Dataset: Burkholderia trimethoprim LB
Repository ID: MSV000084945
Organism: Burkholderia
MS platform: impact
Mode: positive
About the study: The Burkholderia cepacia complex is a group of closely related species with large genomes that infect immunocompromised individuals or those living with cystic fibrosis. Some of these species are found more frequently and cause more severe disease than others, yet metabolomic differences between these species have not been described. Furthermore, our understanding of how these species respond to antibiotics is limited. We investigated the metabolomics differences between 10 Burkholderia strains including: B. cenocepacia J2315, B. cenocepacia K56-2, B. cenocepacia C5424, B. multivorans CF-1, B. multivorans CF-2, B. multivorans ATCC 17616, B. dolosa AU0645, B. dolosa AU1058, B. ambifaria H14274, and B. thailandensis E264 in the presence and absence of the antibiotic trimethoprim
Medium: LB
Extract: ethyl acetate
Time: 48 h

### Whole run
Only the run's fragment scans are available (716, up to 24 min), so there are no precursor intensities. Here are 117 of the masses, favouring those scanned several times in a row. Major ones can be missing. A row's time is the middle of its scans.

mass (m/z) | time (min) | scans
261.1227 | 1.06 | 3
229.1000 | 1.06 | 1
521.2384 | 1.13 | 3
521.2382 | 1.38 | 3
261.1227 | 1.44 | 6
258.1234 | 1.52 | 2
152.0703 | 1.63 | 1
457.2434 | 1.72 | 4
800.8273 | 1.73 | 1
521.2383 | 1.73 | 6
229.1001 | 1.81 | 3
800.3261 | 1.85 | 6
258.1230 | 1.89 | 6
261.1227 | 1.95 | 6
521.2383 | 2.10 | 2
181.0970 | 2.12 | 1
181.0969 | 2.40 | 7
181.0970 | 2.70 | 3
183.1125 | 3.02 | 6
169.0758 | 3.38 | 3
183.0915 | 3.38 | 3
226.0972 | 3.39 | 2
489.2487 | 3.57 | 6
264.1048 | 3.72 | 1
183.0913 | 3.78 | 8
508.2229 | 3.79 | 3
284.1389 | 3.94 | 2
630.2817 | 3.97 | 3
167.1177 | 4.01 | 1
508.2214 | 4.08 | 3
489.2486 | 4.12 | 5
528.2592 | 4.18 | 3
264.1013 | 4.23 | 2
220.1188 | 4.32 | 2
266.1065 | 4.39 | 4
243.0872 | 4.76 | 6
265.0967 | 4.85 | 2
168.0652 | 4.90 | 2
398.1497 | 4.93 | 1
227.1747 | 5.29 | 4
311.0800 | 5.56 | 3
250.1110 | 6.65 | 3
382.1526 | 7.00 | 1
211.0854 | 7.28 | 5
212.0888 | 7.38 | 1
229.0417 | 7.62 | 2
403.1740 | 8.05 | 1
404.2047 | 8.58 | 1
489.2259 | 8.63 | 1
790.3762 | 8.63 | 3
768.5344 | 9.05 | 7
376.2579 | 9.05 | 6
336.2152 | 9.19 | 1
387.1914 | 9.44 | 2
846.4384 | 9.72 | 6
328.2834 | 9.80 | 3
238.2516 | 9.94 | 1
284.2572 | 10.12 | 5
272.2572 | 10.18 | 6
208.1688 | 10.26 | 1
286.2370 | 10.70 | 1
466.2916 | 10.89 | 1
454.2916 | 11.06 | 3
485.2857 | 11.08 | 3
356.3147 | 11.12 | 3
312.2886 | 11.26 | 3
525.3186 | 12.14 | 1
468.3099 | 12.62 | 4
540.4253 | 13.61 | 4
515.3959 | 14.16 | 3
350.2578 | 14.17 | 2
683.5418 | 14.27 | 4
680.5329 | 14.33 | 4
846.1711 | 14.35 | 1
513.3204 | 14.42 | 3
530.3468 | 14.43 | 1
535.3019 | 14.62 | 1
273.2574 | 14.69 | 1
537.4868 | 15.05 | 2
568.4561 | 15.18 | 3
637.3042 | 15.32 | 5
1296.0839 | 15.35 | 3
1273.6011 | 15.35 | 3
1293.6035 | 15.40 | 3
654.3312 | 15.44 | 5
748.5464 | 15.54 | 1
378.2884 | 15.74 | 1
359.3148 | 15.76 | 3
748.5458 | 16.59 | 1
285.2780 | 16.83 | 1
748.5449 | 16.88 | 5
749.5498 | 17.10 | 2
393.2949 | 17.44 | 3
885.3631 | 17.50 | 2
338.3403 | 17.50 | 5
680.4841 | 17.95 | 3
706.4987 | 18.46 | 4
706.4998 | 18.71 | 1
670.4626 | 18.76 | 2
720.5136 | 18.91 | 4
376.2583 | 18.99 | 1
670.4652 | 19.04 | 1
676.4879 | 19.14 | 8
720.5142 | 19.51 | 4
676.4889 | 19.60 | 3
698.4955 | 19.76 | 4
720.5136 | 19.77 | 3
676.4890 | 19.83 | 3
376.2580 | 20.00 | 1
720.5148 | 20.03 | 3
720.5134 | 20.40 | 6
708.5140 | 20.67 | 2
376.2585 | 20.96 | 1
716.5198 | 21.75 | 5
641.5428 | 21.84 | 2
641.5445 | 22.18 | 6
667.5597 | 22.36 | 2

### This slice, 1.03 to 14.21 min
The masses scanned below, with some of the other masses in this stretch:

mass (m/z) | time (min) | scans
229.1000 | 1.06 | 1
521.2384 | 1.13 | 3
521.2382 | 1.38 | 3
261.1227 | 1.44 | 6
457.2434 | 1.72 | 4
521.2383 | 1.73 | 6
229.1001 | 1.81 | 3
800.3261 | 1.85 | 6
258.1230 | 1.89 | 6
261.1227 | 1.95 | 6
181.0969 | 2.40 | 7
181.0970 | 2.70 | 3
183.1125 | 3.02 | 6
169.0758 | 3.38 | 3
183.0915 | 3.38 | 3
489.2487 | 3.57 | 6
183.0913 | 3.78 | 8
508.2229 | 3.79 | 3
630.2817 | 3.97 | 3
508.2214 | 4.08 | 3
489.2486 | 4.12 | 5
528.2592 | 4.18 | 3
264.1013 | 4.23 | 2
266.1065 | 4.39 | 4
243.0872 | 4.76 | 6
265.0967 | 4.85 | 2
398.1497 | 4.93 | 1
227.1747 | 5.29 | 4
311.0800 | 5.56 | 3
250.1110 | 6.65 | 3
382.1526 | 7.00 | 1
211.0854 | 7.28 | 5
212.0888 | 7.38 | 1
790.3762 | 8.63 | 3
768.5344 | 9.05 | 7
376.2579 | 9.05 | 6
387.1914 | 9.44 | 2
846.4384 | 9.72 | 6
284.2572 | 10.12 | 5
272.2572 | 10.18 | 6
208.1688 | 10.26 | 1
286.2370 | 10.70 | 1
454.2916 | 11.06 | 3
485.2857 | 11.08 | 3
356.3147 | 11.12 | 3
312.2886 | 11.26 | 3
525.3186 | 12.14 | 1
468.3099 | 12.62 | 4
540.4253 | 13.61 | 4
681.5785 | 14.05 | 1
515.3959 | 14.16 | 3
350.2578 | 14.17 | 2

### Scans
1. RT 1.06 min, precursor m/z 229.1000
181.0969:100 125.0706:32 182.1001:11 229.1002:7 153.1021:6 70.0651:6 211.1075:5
Tentatively cyclo(methionylpropyl), CSCCC1NC(=O)C2CCCN2C1=O or a related isomer (C10H16N2O2S, [M+H]+). (p = 0.60).
Peak formulas, by exact mass:
  229.1002 C10H17N2O2S+ (precursor)
  181.0969 C9H13N2O2+ (CH4S lost)
  153.1021 C8H13N2O+ (C2H4OS lost)
  125.0706 C6H9N2O+ (C4H8OS lost)
  70.0651 C4H8N+ (C6H9NO2S lost)

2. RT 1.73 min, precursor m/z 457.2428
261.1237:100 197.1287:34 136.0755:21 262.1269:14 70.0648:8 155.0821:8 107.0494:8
Tentatively Mabetailiamide, CC(C)C1NC(=O)C2CCCN2C(=O)C(Cc2ccc(O)cc2)NC(=O)C2CCCN2C1=O or a related isomer (C24H32N4O5, [M+H]+). (p = 0.60). Likely class: Carboxylic acids and derivatives.
Peak formulas, by exact mass:
  261.1237 C14H17N2O3+ (C10H16N2O2 lost)
  197.1287 C10H17N2O2+
  155.0821 C7H11N2O2+
  136.0755 C8H10NO+
  107.0494 C7H7O+
  70.0648 C4H8N+

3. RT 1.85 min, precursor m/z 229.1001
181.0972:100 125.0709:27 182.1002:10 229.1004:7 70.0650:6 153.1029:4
Tentatively cyclo(methionylpropyl), CSCCC1NC(=O)C2CCCN2C1=O or a related isomer (C10H16N2O2S, [M+H]+). (p = 0.60).
Peak formulas, by exact mass:
  229.1004 C10H17N2O2S+ (precursor)
  181.0972 C9H13N2O2+ (CH4S lost)
  153.1029 C8H13N2O+ (C2H4OS lost)
  125.0709 C6H9N2O+ (C4H8OS lost)
  70.0650 C4H8N+ (C6H9NO2S lost)

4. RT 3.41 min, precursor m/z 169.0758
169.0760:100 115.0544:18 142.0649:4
Tentatively Norharman, c1ccc2c(c1)[nH]c1cnccc12 (C11H8N2, [M+H]+). (p = 0.54). Likely class: Indoles and derivatives.
Chance of each structure for C11H8N2 [M+H]+:
  54% Norharman, c1ccc2c(c1)[nH]c1cnccc12
  4% 5-Carboline, c1ccc2c(c1)[nH]c1ccncc12
  42% something else
Peak formulas, by exact mass:
  169.0760 C11H9N2+ (precursor)
  142.0649 C10H8N+ (HCN lost)
  115.0544 C9H7+ (C2H2N2 lost)

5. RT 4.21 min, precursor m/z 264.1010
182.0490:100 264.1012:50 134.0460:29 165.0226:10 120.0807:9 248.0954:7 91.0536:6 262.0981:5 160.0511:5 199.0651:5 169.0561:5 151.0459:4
Best ion formula, uncertain: C17H14NO2+. A better scan would help confirm this. Some main peaks are unassigned, so the spectrum may be mixed.

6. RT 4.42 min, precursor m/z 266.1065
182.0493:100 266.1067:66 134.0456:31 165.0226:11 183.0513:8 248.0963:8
[M+H]+ of C11H15N5OS, probably CSc1nc(NCC=C(C)CO)c2[nH]cnc2n1. (p = 0.73). Likely class: Imidazopyrimidines.
Chance of each structure for C11H15N5OS [M+H]+:
  73% CSc1nc(NCC=C(C)CO)c2[nH]cnc2n1
  27% something else
Peak formulas, by exact mass:
  266.1067 C11H16N5OS+ (precursor)
  248.0963 C11H14N5S+ (H2O lost)
  182.0493 C6H8N5S+ (C5H8O lost)
  165.0226 C6H5N4S+ (C5H11NO lost)
  134.0456 C5H4N5+ (C6H12OS lost)

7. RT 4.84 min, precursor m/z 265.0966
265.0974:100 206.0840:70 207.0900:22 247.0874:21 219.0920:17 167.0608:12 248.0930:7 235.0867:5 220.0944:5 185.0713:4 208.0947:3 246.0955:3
[M+H]+ of C16H12N2O2, probably Perlolyrine, OCc1ccc(-c2nccc3c2[nH]c2ccccc23)o1. (p = 0.74).
Chance of each structure for C16H12N2O2 [M+H]+:
  74% Perlolyrine, OCc1ccc(-c2nccc3c2[nH]c2ccccc23)o1
  26% something else
Peak formulas, by exact mass:
  265.0974 C16H13N2O2+ (precursor)
  247.0874 C16H11N2O+ (H2O lost)
  235.0867 C15H11N2O+ (CH2O lost)
  219.0920 C15H11N2+ (CH2O2 lost)
  206.0840 C14H10N2+•
  185.0713 C11H9N2O+ (C5H4O lost)
  167.0608 C11H7N2+ (C5H6O2 lost)

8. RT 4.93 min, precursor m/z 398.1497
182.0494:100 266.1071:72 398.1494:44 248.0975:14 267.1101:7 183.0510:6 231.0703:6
Tentatively 2-Methylthioribosyl-trans-zeatin, CSc1nc(NCC=C(C)CO)c2ncn(C3OC(CO)C(O)C3O)c2n1 (C16H23N5O5S, [M+H]+). (p = 0.70).
Chance of each structure for C16H23N5O5S [M+H]+:
  70% 2-Methylthioribosyl-trans-zeatin, CSc1nc(NCC=C(C)CO)c2ncn(C3OC(CO)C(O)C3O)c2n1
  30% something else
Peak formulas, by exact mass:
  398.1494 C16H24N5O5S+ (precursor)
  266.1071 C11H16N5OS+ (C5H8O4 lost)
  248.0975 C7H14N5O5+ (C9H10S lost)
  231.0703 C11H11N4S+ (C5H13NO5 lost)
  182.0494 C6H8N5S+

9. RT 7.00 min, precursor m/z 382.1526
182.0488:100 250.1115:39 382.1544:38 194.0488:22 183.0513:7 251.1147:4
Tentatively CSc1nc(NCC=C(C)C)c2ncn(C3OC(CO)C(O)C3O)c2n1 (C16H23N5O4S, [M+H]+). (p = 0.70). Likely class: Purine nucleosides. A better scan would help confirm this.
Chance of each structure for C16H23N5O4S [M+H]+:
  70% CSc1nc(NCC=C(C)C)c2ncn(C3OC(CO)C(O)C3O)c2n1
  30% something else
Peak formulas, by exact mass:
  382.1544 C16H24N5O4S+ (precursor)
  250.1115 C11H16N5S+ (C5H8O4 lost)

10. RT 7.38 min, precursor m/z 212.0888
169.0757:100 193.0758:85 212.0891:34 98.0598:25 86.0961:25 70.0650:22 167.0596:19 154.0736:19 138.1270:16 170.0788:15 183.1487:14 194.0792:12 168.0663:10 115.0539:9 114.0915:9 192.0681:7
Tentatively 1-acetyl beta carboline, CC(=O)c1nccc2c1[nH]c1ccccc12 (C13H10N2O, [M+H]+). The selected precursor is its M+1 isotope peak. (p = 0.69)

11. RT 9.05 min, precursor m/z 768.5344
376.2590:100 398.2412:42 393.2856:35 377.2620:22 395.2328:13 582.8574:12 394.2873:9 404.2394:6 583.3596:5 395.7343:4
Best ion formula, uncertain: C42H70N7O6+. Another ion of the same compound would help confirm this. (p = 0.50).
Peak formulas, by exact mass:
  583.3596 C31H47N6O5+ (C11H23NO lost)
  404.2394 C19H30N7O3+
  395.2328 C24H31N2O3+
  393.2856 C21H37N4O3+
  376.2590 C21H34N3O3+

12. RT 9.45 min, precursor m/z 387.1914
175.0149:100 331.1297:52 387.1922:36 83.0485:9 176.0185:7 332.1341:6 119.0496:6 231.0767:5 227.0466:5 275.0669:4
Best ion formula, uncertain: C21H27N2O5+.

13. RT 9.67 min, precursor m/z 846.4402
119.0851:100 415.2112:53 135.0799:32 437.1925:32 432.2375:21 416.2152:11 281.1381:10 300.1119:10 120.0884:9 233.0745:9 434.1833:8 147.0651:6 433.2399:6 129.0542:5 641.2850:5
Best ion formula, uncertain: C48H64NO12+. Another ion of the same compound would help confirm this. (p = 0.76).
Peak formulas, by exact mass:
  437.1925 C26H29O6+
  432.2375 C24H34NO6+
  415.2112 C24H31O6+
  281.1381 C15H21O5+
  147.0651 C6H11O4+
  135.0799 C9H11O+
  129.0542 C6H9O3+
  119.0851 C9H11+

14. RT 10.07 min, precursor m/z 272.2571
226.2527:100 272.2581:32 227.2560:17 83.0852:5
Tentatively 2-aminohexadecanoic acid, CCCCCCCCCCCCCCC(N)C(=O)O or a related isomer (C16H33NO2, [M+H]+). (p = 0.53). Likely class: Carboxylic acids and derivatives.
Peak formulas, by exact mass:
  272.2581 C16H34NO2+ (precursor)
  226.2527 C15H32N+ (CH2O2 lost)
  83.0852 C6H11+ (C10H23NO2 lost)

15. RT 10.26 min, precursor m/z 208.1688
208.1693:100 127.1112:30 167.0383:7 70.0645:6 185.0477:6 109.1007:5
C13H22NO+; most likely C13H21NO as [M+H]+. No structure assigned. (p = 0.72).
Chance of each structure for C13H21NO [M+H]+:
  6% 6-methyl-6-(5-methyl-1H-pyrrol-2-yl)heptan-2-one, CC(=O)CCCC(C)(C)c1ccc(C)[nH]1
  4% [3-(1,2-dihydropyridin-4-yl)-3-methylcyclohexyl]methanol, CC1(C2=CCNC=C2)CCCC(CO)C1
  90% something else
Peak formulas, by exact mass:
  208.1693 C13H22NO+ (precursor)
  127.1112 C8H15O+ (C5H7N lost)
  109.1007 C8H13+ (C5H9NO lost)
  70.0645 C4H8N+ (C9H14O lost)

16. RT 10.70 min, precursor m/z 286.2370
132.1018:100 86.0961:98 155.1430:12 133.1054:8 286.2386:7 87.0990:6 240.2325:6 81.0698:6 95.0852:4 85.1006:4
Tentatively 2-(decanoylamino)hexanoic acid, CCCCCCCCCC(=O)NC(CCCC)C(=O)O or a related isomer (C16H31NO3, [M+H]+). (p = 0.51). Likely class: Carboxylic acids and derivatives.
Peak formulas, by exact mass:
  286.2386 C16H32NO3+ (precursor)
  240.2325 C15H30NO+ (CH2O2 lost)
  155.1430 C10H19O+ (C6H13NO2 lost)
  132.1018 C6H14NO2+ (C10H18O lost)
  95.0852 C7H11+ (C9H21NO3 lost)
  86.0961 C5H12N+
  85.1006 C6H13+
  81.0698 C6H9+

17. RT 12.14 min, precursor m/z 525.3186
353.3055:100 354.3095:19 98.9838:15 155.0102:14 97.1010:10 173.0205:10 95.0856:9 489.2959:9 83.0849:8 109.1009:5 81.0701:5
C25H50O9P+; most likely C25H49O9P as [M+H]+. No structure assigned. (p = 0.98). Likely class: Glycerophospholipids.
Peak formulas, by exact mass:
  489.2959 C25H46O7P+ (2 H2O lost)
  353.3055 C22H41O3+ (C3H9O6P lost)
  173.0205 C3H10O6P+
  155.0102 C3H8O5P+
  109.1009 C8H13+
  98.9838 H4O4P+
  97.1010 C7H13+
  95.0856 C7H11+
  83.0849 C6H11+
  81.0701 C6H9+

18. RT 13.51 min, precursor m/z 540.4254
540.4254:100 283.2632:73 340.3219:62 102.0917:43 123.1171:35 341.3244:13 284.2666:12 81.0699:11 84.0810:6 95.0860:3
C31H58NO6+; most likely C31H57NO6 as [M+H]+. No structure assigned. (p = 0.80). Likely class: Fatty Acyls.
Chance of each structure for C31H57NO6 [M+H]+:
  23% CCCCCCCCCCCCCCCC(=O)OCCN1C(C)(C)CC(OC(=O)CCC(=O)O)CC1(C)C (in silico)
  77% something else
Peak formulas, by exact mass:
  540.4254 C31H58NO6+ (precursor)
  340.3219 C21H42NO2+
  283.2632 C18H35O2+
  123.1171 C9H15+
  102.0917 C5H12NO+
  95.0860 C7H11+
  84.0810 C5H10N+
  81.0699 C6H9+

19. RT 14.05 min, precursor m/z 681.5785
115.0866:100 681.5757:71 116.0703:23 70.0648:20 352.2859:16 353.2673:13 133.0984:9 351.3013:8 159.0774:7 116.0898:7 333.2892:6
Tentatively CCCCCCCCCCCCCC(CC(=O)NC(CCCN)C(=O)O)OC(=O)CC(O)CCCCCCCC1CC1CCCCCC or a related isomer (C40H76N2O6, [M+H]+). (p = 0.53). Likely class: Carboxylic acids and derivatives.
Peak formulas, by exact mass:
  681.5757 C40H77N2O6+ (precursor)
  353.2673 C21H37O4+
  351.3013 C21H39N2O2+
  333.2892 C21H37N2O+
  116.0703 C5H10NO2+
  115.0866 C5H11N2O+
  70.0648 C4H8N+

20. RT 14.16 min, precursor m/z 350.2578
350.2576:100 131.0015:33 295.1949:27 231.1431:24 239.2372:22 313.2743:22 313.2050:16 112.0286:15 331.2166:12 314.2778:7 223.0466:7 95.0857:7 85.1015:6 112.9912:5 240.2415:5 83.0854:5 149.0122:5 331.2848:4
By mass alone: 95.0857 C7H11+, 85.1015 C6H13+, 83.0854 C6H11+.

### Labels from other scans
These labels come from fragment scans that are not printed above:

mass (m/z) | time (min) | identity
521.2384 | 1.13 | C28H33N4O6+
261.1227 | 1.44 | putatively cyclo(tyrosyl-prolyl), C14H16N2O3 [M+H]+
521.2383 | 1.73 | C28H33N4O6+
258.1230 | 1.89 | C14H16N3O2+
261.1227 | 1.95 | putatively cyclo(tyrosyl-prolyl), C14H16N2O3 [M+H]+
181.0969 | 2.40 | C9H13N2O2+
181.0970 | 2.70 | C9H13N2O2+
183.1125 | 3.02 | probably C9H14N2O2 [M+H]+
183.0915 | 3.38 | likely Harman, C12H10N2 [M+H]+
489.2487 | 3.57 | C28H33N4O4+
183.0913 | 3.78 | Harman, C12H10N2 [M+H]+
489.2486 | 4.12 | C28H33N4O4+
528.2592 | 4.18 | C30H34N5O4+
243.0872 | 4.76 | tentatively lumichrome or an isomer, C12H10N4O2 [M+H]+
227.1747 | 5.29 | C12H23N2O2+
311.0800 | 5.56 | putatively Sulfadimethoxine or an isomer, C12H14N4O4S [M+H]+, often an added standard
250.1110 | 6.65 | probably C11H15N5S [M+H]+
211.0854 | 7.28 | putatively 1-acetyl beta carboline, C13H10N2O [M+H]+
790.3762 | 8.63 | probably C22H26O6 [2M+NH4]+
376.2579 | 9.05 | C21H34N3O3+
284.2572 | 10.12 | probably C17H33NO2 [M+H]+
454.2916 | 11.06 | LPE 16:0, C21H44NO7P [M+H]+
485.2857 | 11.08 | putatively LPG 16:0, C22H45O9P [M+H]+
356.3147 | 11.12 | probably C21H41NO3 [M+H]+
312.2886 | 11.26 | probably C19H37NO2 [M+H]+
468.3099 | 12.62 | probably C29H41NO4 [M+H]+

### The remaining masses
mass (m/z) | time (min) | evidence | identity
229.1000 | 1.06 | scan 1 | tentatively cyclo(methionylpropyl) or an isomer, C10H16N2O2S [M+H]+
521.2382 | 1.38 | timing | probably [2M+H]+ of the molecule that gives 261.1227 (putatively cyclo(tyrosyl-prolyl))
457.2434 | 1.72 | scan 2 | tentatively Mabetailiamide or an isomer, C24H32N4O5 [M+H]+
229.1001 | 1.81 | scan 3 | tentatively cyclo(methionylpropyl) or an isomer, C10H16N2O2S [M+H]+
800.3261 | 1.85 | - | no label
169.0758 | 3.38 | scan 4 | tentatively Norharman, C11H8N2 [M+H]+
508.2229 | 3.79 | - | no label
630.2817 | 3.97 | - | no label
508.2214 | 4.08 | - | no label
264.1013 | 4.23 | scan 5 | tentatively C17H14NO2+ (the spectrum may be mixed)
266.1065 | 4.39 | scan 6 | likely CSc1nc(NCC=C(C)CO)c2[nH]cnc2n1, C11H15N5OS [M+H]+
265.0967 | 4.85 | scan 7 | likely Perlolyrine, C16H12N2O2 [M+H]+
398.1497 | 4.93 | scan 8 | tentatively 2-Methylthioribosyl-trans-zeatin, C16H23N5O5S [M+H]+
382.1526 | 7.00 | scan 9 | tentatively CSc1nc(NCC=C(C)C)c2ncn(C3OC(CO)C(O)C3O)c2n1, C16H23N5O4S [M+H]+
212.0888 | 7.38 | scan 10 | perhaps an isotope peak of C13H11N2O+
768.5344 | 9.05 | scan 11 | tentatively C42H70N7O6+
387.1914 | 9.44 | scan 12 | tentatively C21H27N2O5+
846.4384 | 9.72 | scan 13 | tentatively C48H64NO12+
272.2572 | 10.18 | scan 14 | tentatively 2-aminohexadecanoic acid or an isomer, C16H33NO2 [M+H]+
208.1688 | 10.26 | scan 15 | probably C13H21NO [M+H]+
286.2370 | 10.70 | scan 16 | tentatively 2-(decanoylamino)hexanoic acid or an isomer, C16H31NO3 [M+H]+
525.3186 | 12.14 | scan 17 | probably C25H49O9P [M+H]+
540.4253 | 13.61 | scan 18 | probably C31H57NO6 [M+H]+
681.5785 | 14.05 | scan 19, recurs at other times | tentatively CCCCCCCCCCCCCC(CC(=O)NC(CCCN)C(=O)O)OC(=O)CC(O)CCCCCCCC1CC1CCCCCC or an isomer, C40H76N2O6 [M+H]+ (perhaps background, or a peak's tail)
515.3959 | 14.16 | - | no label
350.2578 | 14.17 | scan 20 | no label

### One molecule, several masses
- At 1.44 min, 2 masses probably come from one molecule, putatively cyclo(tyrosyl-prolyl) (C14H16N2O3): 261.1227 [M+H]+ and 521.2382 [2M+H]+.